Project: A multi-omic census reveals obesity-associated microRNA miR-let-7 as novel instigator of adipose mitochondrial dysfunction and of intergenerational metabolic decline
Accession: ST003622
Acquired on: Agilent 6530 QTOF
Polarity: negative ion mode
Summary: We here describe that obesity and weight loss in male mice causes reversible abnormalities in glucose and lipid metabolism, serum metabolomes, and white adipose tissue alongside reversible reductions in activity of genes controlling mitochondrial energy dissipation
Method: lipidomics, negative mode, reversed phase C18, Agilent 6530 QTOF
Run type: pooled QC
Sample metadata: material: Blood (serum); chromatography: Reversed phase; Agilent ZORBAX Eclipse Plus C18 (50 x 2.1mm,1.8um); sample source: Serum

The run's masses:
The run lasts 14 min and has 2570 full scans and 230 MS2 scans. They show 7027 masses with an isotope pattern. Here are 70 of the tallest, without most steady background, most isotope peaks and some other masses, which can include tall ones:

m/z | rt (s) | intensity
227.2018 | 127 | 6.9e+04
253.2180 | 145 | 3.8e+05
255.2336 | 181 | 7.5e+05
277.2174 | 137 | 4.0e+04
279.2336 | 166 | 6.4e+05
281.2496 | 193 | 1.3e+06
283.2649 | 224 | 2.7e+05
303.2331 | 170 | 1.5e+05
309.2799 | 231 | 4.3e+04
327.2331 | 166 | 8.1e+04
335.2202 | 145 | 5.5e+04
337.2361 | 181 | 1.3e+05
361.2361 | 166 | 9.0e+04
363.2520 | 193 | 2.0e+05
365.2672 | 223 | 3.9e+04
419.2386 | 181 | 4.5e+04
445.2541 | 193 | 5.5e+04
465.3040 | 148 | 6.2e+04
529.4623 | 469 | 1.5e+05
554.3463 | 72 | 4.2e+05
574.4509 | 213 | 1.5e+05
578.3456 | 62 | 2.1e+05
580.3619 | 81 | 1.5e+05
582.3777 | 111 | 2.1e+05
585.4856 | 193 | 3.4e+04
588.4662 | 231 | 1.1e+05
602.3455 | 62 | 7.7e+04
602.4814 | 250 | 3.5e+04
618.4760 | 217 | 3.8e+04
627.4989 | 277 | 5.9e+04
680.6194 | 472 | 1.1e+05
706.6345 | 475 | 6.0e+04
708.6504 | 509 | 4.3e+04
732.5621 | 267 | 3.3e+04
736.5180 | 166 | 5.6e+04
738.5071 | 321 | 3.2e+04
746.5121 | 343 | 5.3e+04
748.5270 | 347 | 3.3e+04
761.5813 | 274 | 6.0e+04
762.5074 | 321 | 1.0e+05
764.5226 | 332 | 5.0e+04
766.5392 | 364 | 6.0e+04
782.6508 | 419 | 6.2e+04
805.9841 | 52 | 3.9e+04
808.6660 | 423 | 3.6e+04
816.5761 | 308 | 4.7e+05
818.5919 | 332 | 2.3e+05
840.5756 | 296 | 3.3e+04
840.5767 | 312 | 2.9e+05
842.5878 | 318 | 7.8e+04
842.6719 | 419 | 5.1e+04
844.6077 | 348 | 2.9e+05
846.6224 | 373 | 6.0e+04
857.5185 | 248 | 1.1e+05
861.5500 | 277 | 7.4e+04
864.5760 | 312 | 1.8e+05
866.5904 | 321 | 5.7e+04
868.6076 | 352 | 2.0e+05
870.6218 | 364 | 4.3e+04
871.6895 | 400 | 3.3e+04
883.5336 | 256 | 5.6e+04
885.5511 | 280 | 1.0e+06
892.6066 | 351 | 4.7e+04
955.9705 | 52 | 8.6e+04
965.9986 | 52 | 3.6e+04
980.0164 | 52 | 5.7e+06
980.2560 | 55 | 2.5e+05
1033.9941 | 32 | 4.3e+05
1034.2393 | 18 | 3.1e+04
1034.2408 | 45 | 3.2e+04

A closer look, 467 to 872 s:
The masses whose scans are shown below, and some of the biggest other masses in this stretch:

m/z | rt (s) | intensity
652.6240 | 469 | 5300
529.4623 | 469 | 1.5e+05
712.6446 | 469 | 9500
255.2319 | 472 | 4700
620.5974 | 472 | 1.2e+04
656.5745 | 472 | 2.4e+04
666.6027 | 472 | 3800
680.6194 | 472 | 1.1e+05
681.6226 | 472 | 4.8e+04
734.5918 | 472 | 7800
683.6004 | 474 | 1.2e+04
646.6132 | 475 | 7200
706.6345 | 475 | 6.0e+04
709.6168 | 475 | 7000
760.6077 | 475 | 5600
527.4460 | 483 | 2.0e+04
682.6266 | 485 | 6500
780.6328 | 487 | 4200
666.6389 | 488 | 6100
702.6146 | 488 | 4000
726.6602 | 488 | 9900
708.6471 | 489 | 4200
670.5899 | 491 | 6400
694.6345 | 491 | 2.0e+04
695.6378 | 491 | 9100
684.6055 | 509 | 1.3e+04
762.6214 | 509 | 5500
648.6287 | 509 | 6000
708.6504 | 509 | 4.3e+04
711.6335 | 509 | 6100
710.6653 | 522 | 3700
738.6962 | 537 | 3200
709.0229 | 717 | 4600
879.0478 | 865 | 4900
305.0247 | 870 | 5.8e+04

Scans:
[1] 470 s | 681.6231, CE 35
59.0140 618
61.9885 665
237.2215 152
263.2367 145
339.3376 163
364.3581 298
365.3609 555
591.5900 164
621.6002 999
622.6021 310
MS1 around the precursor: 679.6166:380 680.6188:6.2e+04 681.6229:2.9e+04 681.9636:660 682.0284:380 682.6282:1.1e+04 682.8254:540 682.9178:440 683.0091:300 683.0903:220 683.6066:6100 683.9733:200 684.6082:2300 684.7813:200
Ion formula C42H82NO5-; adduct and structure open. What was isolated is the M+1 isotope of that ion.

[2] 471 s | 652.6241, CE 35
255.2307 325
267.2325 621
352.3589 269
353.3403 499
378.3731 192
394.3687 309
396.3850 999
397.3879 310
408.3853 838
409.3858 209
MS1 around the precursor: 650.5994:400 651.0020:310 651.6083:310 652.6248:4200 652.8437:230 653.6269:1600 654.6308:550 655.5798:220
Tentatively the lipid Cer 41:0;O3 (C41H83NO4, [M-H]-). Estimated probability 0.59.
Peak assignments: 255.2307 C16H31O2-; 267.2325 C17H31O2-; 352.3589 C23H46NO-; 353.3403 C23H45O2-; 378.3731 C25H48NO-; 394.3687 C25H48NO2-; 396.3850 C25H50NO2-; 408.3853 C26H50NO2-

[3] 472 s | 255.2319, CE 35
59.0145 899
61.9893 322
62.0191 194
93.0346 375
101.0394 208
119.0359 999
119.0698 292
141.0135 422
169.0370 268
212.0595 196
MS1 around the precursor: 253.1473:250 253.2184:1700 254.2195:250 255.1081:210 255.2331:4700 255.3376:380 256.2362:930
Ion formula probably C16H31O2-. Possibly formed in the source. Much of the strong signal is not assigned to this ion.

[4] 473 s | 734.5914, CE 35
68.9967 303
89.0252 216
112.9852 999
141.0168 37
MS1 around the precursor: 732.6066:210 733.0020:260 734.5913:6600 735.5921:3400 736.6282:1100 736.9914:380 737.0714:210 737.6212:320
Tentatively the lipid Cer 40:1;O2 (C40H79NO3, [M+CF3COO]-). This ion alone may not settle the call. Estimated probability 0.56.
Peak assignments: 89.0252 C3H5O3-; 112.9852 C2F3O2-

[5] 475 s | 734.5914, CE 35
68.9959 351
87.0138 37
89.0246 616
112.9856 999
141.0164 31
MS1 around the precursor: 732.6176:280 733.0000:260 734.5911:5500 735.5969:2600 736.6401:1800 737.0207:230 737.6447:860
Tentatively the lipid Cer 40:1;O2 (C40H79NO3, [M+CF3COO]-). This ion alone may not settle the call. Estimated probability 0.56.
Peak assignments: 68.9959 CF3-; 89.0246 C3H5O3-; 112.9856 C2F3O2-

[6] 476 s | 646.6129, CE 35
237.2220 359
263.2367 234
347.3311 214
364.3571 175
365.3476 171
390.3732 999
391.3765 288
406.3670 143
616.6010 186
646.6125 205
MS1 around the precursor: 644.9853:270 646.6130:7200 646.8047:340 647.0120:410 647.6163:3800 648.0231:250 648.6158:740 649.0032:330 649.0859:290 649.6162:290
Probably Cer 42:2;O2, C42H81NO3, as [M-H]-. This ion alone may not settle the call. Estimated probability 0.87.
Peak assignments: 237.2220 C16H29O-; 263.2367 C18H31O-; 347.3311 C24H43O-; 364.3571 C24H46NO-; 390.3732 C26H48NO-; 406.3670 C26H48NO2-; 616.6010 C41H78NO2- (loss of CH2O); 646.6125 precursor

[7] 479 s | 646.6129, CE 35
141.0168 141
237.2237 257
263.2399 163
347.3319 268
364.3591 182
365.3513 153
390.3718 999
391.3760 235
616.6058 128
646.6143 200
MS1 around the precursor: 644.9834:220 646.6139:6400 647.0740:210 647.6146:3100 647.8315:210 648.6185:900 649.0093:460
Probably Cer 42:2;O2, C42H81NO3, as [M-H]-. This ion alone may not settle the call. Estimated probability 0.87.
Peak assignments: 237.2237 C16H29O-; 263.2399 C18H31O-; 347.3319 C24H43O-; 364.3591 C24H46NO-; 390.3718 C26H48NO-; 616.6058 C41H78NO2- (loss of CH2O); 646.6143 precursor

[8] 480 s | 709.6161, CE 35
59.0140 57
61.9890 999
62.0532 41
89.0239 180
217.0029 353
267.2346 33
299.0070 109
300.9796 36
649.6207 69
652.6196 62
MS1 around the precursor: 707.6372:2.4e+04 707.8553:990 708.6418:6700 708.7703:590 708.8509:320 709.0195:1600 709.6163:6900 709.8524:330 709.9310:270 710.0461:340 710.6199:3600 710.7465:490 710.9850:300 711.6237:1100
By mass alone: 89.0239 C3H5O3-, 59.0140 C2H3O2-.

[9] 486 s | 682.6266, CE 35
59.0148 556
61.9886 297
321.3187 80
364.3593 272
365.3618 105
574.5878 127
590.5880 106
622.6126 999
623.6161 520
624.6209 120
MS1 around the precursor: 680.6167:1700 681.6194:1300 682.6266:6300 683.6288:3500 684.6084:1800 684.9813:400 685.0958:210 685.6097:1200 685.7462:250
Candidate ion formulas, none certain: C42H85NO3P-, score 0.09. By mass alone: 59.0148 C2H3O2-.

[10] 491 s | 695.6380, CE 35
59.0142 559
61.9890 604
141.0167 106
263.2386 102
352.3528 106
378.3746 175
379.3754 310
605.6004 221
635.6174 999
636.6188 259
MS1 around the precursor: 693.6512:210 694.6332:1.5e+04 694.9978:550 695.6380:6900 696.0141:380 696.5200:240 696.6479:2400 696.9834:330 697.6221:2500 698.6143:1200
Ion formula C43H84NO5-; adduct and structure open. Estimated probability 0.97. Class: Sphingolipids. What was isolated is the M+1 isotope of that ion.

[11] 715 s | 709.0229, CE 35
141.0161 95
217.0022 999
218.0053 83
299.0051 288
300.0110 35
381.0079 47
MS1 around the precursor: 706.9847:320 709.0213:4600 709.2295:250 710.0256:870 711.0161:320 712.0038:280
Candidate ion formulas, none certain: C19H22N2O25P-, score 0.09.

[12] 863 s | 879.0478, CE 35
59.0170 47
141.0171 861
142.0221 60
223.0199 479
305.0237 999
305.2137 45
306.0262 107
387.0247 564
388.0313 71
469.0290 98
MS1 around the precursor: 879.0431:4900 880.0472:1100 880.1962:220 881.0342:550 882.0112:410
Likely salt cluster ion: C22H33O22Na10-. Estimated probability 0.92.

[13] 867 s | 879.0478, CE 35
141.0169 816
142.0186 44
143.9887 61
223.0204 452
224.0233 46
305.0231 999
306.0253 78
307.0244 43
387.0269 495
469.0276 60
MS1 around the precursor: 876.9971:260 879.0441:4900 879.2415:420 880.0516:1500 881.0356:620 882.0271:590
Likely salt cluster ion: C22H33O22Na10-. Estimated probability 0.92.

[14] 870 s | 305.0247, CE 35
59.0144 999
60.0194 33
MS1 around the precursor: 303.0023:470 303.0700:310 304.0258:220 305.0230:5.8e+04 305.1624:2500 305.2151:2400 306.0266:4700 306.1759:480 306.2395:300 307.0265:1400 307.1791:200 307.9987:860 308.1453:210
Likely salt cluster ion: C8H12O8Na3-. Estimated probability 0.97.

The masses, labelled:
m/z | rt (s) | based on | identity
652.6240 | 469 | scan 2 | tentatively Cer 41:0;O3, C41H83NO4 [M-H]-
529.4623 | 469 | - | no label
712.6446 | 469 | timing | probably [M+CH3COO]- of the molecule that gives 652.6240 (tentatively Cer 41:0;O3)
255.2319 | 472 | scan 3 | tentatively C16H31O2- (the spectrum may be mixed)
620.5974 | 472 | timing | probably [M-H]- of the molecule that gives 734.5918 (tentatively Cer 40:1;O2)
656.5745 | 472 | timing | probably [M+Cl]- of the molecule that gives 734.5918 (tentatively Cer 40:1;O2)
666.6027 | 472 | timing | probably [M+HCOO]- of the molecule that gives 734.5918 (tentatively Cer 40:1;O2)
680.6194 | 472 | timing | probably [M+CH3COO]- of the molecule that gives 734.5918 (tentatively Cer 40:1;O2)
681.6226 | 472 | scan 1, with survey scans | probably an isotope peak of 680.6194
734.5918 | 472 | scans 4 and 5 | tentatively Cer 40:1;O2, C40H79NO3 [M+CF3COO]-
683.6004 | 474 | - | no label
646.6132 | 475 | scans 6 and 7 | likely Cer 42:2;O2, C42H81NO3 [M-H]-
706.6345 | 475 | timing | probably [M+CH3COO]- of the molecule that gives 646.6132 (likely Cer 42:2;O2)
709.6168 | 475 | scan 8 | no label
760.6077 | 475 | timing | probably [M+CF3COO]- of the molecule that gives 646.6132 (likely Cer 42:2;O2)
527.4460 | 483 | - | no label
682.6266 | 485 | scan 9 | no label
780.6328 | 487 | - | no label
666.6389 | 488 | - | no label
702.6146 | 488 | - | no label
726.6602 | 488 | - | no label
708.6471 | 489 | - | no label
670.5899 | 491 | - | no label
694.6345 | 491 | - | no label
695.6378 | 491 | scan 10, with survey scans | probably an isotope peak of 694.6345
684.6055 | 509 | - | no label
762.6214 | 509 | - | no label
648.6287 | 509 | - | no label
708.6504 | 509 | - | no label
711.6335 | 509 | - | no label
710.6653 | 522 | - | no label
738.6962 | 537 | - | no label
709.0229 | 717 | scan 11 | no label
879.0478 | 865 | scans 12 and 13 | probably a salt cluster ion
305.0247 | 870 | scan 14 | probably a salt cluster ion

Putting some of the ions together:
- At 469 s, 2 masses probably come from one molecule, tentatively Cer 41:0;O3 (C41H83NO4): 652.6240 [M-H]- and 712.6446 [M+CH3COO]-.
- At 472 s, 5 masses probably come from one molecule, tentatively Cer 40:1;O2 (C40H79NO3): 734.5918 [M+CF3COO]-, 620.5974 [M-H]-, 666.6027 [M+HCOO]-, 680.6194 [M+CH3COO]- and 656.5745 [M+Cl]-.
- At 475 s, 3 masses probably come from one molecule, likely Cer 42:2;O2 (C42H81NO3): 646.6132 [M-H]-, 706.6345 [M+CH3COO]- and 760.6077 [M+CF3COO]-.